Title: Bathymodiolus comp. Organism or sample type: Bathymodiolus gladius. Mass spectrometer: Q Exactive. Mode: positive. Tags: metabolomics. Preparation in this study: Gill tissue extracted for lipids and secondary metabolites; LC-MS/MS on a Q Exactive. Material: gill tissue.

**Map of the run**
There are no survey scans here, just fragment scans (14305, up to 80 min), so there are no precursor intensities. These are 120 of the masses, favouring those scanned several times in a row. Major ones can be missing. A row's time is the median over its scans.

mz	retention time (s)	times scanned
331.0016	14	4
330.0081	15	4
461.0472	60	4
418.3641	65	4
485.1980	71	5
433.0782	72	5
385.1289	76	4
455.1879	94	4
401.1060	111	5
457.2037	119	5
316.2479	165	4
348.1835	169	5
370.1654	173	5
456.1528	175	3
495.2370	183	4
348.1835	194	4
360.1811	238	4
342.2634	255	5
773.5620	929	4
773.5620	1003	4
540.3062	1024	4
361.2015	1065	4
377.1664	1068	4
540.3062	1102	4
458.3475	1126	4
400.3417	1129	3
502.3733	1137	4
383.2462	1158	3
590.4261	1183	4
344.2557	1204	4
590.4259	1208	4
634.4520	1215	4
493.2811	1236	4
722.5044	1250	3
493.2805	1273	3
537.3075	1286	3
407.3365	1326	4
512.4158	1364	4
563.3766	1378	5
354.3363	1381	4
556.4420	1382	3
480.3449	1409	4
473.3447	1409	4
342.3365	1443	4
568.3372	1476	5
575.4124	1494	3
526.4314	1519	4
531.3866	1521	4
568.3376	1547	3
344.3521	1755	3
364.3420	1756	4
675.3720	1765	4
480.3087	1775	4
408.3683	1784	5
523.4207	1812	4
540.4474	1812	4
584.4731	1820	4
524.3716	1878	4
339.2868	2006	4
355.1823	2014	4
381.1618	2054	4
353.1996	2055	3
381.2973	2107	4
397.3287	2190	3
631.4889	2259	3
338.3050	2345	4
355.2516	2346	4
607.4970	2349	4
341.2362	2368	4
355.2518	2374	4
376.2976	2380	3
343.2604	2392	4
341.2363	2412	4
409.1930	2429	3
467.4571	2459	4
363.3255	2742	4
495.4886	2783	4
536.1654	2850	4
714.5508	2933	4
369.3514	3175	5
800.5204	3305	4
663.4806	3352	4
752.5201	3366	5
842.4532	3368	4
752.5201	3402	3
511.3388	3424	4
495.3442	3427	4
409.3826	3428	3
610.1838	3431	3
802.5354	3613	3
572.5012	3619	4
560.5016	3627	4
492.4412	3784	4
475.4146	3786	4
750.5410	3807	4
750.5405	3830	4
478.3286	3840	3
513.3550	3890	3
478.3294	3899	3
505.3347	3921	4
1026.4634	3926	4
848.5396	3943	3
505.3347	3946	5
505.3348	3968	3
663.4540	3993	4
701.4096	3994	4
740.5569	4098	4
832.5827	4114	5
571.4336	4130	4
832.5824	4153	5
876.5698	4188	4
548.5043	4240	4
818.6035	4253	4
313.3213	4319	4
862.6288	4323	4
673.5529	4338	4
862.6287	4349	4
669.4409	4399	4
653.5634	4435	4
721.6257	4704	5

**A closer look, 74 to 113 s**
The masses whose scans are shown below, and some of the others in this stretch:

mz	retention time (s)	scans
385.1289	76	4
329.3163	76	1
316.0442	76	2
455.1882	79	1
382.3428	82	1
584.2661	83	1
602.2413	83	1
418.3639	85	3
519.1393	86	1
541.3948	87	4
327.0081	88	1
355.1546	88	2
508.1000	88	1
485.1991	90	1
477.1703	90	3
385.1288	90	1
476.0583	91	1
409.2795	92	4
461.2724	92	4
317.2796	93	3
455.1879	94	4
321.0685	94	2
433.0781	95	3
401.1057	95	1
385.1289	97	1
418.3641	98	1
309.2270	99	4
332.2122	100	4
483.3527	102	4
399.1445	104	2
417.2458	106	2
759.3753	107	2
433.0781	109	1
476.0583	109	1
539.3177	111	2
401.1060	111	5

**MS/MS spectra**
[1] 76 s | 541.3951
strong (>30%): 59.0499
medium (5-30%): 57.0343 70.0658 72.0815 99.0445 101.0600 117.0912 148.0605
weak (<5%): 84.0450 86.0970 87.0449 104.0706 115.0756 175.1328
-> Tentatively PPG (9), CC(O)COC(C)COC(C)COC(C)COC(C)COC(C)COC(C)COC(C)COC(C)CO (C27H56O10, [M+H]+). (p = 0.70). Likely class: Organooxygen compounds.
Structure candidates for C27H56O10 [M+H]+, most likely first: PPG (9), CC(O)COC(C)COC(C)COC(C)COC(C)COC(C)COC(C)COC(C)COC(C)CO: 70%; other: 30%
Annotated peaks: m/z 57.0343 C3H5O+; m/z 59.0499 C3H7O+; m/z 99.0445 C5H7O2+; m/z 101.0600 C5H9O2+; m/z 117.0912 C6H13O2+

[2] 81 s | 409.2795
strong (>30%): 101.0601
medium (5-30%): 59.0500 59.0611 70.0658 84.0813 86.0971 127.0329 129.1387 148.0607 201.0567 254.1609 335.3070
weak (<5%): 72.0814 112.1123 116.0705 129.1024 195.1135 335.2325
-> Fragments with one fitting formula: 148.0607 C5H10NO4+, 129.1387 C7H17N2+, 101.0601 C5H9O2+, 86.0971 C5H12N+, 84.0813 C5H10N+, 70.0658 C4H8N+, 59.0611 C2H7N2+. Possible markers: 70.0658 (proline immonium). No confident formula. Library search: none.

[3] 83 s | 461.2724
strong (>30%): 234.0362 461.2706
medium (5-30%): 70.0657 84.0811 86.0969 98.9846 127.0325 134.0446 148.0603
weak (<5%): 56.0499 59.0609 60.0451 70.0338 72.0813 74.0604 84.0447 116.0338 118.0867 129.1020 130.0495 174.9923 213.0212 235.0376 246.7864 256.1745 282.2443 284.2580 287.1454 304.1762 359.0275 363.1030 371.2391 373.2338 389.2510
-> Fragments with one fitting formula: 118.0867 C5H12NO2+, 86.0969 C5H12N+, 84.0811 C5H10N+, 70.0657 C4H8N+. Possible markers: 86.0969 (leucine or isoleucine immonium), 84.0811 (lysine or pipecolate immonium). No confident formula. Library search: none.

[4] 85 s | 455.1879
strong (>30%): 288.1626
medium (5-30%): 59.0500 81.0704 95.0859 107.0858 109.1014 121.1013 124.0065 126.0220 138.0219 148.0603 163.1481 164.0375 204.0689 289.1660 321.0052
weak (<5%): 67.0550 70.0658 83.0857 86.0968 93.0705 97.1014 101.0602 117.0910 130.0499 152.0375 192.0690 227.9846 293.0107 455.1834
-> Fragments with one fitting formula: 121.1013 C9H13+, 109.1014 C8H13+, 107.0858 C8H11+, 95.0859 C7H11+, 81.0704 C6H9+. No confident formula. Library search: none.

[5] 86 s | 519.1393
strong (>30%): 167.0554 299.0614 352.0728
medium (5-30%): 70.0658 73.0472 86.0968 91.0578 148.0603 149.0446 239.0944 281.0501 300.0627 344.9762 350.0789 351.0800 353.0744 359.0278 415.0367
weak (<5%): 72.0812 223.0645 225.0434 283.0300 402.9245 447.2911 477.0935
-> Fragments with one fitting formula: 86.0968 C5H12N+, 70.0658 C4H8N+. No confident formula. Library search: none.

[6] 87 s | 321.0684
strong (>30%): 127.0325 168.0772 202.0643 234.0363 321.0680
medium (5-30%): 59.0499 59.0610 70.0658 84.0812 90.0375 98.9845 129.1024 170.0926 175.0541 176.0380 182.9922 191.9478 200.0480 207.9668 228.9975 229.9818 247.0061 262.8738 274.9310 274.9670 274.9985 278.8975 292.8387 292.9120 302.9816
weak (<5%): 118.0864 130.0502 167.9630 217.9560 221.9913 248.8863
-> C10H17N4O4S2+; most likely C10H16N4O4S2 as [M+H]+. No structure assigned. A better scan would help confirm this. (p = 0.85).
Structure candidates for C10H16N4O4S2 [M+H]+, most likely first: Cn1cnc(SSCC(N)C(=O)O)c1CC(N)C(=O)O (in silico): 17%; other: 83%
Annotated peaks: m/z 59.0499 C3H7O+; m/z 59.0610 C2H7N2+; m/z 70.0658 C4H8N+; m/z 84.0812 C5H10N+; m/z 90.0375 C3H8NS+; m/z 118.0864 C5H12NO2+; m/z 127.0325 C5H7N2S+; m/z 129.1024 C6H13N2O+; m/z 130.0502 C5H8NO3+; m/z 168.0772 C7H10N3O2+; m/z 170.0926 C7H12N3O2+; m/z 175.0541 C6H11N2O2S+; m/z 176.0380 C6H10NO3S+; m/z 202.0643 C7H12N3O2S+; m/z 228.9975 C7H7N3O2S2+•; m/z 229.9818 C7H6N2O3S2+•; m/z 321.0680 C10H17N4O4S2+ (precursor)

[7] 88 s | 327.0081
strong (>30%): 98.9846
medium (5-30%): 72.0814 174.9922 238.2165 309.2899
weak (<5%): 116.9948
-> Best ion formula, uncertain: C9H19Cl3O4P+.

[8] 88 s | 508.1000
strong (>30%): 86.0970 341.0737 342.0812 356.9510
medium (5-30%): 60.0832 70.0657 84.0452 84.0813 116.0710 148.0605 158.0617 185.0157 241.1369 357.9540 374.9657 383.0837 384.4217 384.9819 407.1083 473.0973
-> Fragments with one fitting formula: 116.0710 C5H10NO2+, 86.0970 C5H12N+, 84.0813 C5H10N+, 70.0657 C4H8N+. Possible markers: 86.0970 (leucine or isoleucine immonium). No confident formula. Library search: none.

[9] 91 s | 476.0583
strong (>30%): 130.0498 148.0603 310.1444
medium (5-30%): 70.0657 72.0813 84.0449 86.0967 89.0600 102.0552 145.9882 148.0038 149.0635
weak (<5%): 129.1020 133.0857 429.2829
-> Fragments with one fitting formula: 130.0498 C5H8NO3+, 102.0552 C4H8NO2+, 89.0600 C4H9O2+, 86.0967 C5H12N+, 84.0449 C4H6NO+, 72.0813 C4H10N+, 70.0657 C4H8N+. Possible markers: 84.0449 (glutamate or glutamine fragment). No confident formula. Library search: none.

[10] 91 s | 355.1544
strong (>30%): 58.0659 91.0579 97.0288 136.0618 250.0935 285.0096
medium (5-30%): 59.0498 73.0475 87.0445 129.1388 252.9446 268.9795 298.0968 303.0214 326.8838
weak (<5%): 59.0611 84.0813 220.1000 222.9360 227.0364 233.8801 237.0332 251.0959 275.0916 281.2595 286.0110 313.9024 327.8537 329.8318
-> [M]+ of C14H23N6O3S, probably S-Adenosylmethioninamine, C[S+](CCCN)CC1OC(n2cnc3c(N)ncnc32)C(O)C1O. (p = 0.73). Likely class: 5'-deoxyribonucleosides.
Structure candidates for C14H23N6O3S [M]+, most likely first: S-Adenosylmethioninamine, C[S+](CCCN)CC1OC(n2cnc3c(N)ncnc32)C(O)C1O: 73%; other: 27%
Annotated peaks: m/z 58.0659 C3H8N+; m/z 59.0498 C3H7O+; m/z 87.0445 C4H7O2+; m/z 91.0579 C4H11S+; m/z 97.0288 C5H5O2+; m/z 129.1388 C7H17N2+; m/z 136.0618 C5H6N5+ protonated adenine; m/z 250.0935 C10H12N5O3+ (*CC1OC(n2cnc3c(N)ncnc32)C(O)C1O)

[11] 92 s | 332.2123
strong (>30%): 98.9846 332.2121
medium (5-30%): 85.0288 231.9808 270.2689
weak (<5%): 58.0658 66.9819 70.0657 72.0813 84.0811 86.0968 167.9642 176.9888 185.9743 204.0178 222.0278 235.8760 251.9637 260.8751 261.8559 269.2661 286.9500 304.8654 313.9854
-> Fragments with one fitting formula: 86.0968 C5H12N+, 85.0288 C4H5O2+, 84.0811 C5H10N+. No confident formula. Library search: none.

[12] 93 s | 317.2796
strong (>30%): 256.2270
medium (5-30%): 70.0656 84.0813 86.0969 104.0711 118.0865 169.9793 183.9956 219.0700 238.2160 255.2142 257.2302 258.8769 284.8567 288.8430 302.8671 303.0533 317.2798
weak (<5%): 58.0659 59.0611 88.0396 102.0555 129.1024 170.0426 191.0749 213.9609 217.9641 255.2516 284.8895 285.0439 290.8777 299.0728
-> Fragments with one fitting formula: 118.0865 C5H12NO2+, 104.0711 C4H10NO2+, 86.0969 C5H12N+, 84.0813 C5H10N+, 70.0656 C4H8N+. No confident formula. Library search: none.

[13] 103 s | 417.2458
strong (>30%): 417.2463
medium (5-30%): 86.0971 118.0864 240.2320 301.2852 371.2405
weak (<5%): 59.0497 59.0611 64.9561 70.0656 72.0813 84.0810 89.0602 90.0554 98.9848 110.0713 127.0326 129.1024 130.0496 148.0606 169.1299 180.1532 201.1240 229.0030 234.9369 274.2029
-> Precursor loses CH2O2 to 371.2405. Tentative formulas, best first: C17H33N6O6+, score 0.51. If right, neutral C17H32N6O6, [M+H]+. Assuming C17H33N6O6+: fragments: 371.2405 C16H31N6O4+, 201.1240 C9H17N2O3+, 148.0606 C5H10NO4+, 130.0496 C5H8NO3+, 129.1024 C6H13N2O+, 118.0864 C5H12NO2+, 110.0713 C5H8N3+, 90.0554 C3H8NO2+, 89.0602 C4H9O2+, 86.0971 C5H12N+, 84.0810 C5H10N+, 72.0813 C4H10N+, 70.0656 C4H8N+, 59.0611 C2H7N2+, 59.0497 C3H7O+. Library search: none.

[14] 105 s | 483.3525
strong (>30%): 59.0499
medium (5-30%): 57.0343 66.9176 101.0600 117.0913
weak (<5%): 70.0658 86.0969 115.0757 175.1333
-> Neutral formula C24H50O9 ([M+H]+); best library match PPG (8), SMILES CC(O)COC(C)COC(C)COC(C)COC(C)COC(C)COC(C)COC(C)CO. Class: Organooxygen compounds.
Annotated peaks: m/z 57.0343 C3H5O+; m/z 59.0499 C3H7O+; m/z 115.0757 C6H11O2+; m/z 117.0913 C6H13O2+; m/z 175.1333 C9H19O3+

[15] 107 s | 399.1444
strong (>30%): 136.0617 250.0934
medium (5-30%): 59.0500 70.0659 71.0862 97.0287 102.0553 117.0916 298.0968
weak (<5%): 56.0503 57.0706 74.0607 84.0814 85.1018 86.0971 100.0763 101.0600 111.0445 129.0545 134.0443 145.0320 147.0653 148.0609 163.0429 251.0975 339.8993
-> S-adenosyl-L-methionine, C[S+](CCC(N)C(=O)O)CC1OC(n2cnc3c(N)ncnc32)C(O)C1O or a close isomer (C15H23N6O5S, [M]+). (p = 0.93). Likely class: 5'-deoxyribonucleosides.
Annotated peaks: m/z 56.0503 C3H6N+; m/z 59.0500 C3H7O+; m/z 70.0659 C4H8N+; m/z 71.0862 C5H11+; m/z 74.0607 C3H8NO+; m/z 97.0287 C5H5O2+; m/z 100.0763 C5H10NO+; m/z 102.0553 C4H8NO2+; m/z 111.0445 C6H7O2+; m/z 117.0916 C6H13O2+; m/z 147.0653 C6H11O4+; m/z 250.0934 C10H12N5O3+

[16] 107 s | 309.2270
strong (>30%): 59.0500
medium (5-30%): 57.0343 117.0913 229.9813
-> C15H33O6+; most likely C15H32O6 as [M+H]+. No structure assigned. (p = 0.99). Likely class: Organooxygen compounds.
Structure candidates for C15H32O6 [M+H]+, most likely first: PPG (5), CC(O)COC(C)COC(C)COC(C)COC(C)CO: 28%; CC(O)COCC(C)OC(C)COCC(C)OC(C)CO: 8%; CC(O)COC(C)COCC(C)OCC(C)OCC(C)O: 4%; OCCCOCCCOCCCOCCCOCCCO: 3%; other: 57%
Annotated peaks: m/z 57.0343 C3H5O+; m/z 59.0500 C3H7O+; m/z 117.0913 C6H13O2+

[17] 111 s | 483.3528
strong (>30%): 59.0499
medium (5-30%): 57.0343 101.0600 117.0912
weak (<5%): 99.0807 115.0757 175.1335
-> C24H50O9, seen as [M+H]+. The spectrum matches PPG (8), CC(O)COC(C)COC(C)COC(C)COC(C)COC(C)COC(C)COC(C)CO (MSI level 2). Compound class: Organic oxygen compounds > Organooxygen compounds.
Annotated peaks: m/z 57.0343 C3H5O+; m/z 59.0499 C3H7O+; m/z 99.0807 C6H11O+; m/z 115.0757 C6H11O2+; m/z 117.0912 C6H13O2+; m/z 175.1335 C9H19O3+

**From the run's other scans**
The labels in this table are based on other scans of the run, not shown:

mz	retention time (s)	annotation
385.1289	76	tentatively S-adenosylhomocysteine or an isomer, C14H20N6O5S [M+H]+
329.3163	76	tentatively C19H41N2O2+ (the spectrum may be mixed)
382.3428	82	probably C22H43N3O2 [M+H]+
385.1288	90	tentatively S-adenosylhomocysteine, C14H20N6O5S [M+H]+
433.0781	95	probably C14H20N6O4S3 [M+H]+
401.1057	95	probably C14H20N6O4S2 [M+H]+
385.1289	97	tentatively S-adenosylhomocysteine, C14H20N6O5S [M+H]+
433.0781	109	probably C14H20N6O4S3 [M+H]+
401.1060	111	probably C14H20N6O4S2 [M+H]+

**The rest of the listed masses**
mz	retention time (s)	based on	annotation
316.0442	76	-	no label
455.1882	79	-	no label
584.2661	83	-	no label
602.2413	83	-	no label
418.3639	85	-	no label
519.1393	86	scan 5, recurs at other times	no label (perhaps background, or a peak's tail)
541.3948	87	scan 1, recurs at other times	tentatively PPG (9), C27H56O10 [M+H]+, usually a lab contaminant (perhaps background, or a peak's tail)
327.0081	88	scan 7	tentatively C9H19Cl3O4P+
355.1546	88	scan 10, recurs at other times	likely S-Adenosylmethioninamine, C14H23N6O3S [M]+ (perhaps background, or a peak's tail)
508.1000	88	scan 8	no label
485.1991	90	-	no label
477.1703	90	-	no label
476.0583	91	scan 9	no label
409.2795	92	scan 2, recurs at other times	no label (perhaps background, or a peak's tail)
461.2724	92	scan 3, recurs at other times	no label (perhaps background, or a peak's tail)
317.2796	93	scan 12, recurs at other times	no label (perhaps background, or a peak's tail)
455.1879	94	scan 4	no label
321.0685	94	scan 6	probably C10H16N4O4S2 [M+H]+
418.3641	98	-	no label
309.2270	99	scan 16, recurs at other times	probably C15H32O6 [M+H]+ (perhaps background, or a peak's tail)
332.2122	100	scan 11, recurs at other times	no label (perhaps background, or a peak's tail)
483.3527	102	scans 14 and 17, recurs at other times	putatively PPG (8), C24H50O9 [M+H]+, usually a lab contaminant (perhaps background, or a peak's tail)
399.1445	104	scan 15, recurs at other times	S-adenosyl-L-methionine or an isomer, C15H23N6O5S [M]+ (perhaps background, or a peak's tail)
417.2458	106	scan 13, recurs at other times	no label (perhaps background, or a peak's tail)
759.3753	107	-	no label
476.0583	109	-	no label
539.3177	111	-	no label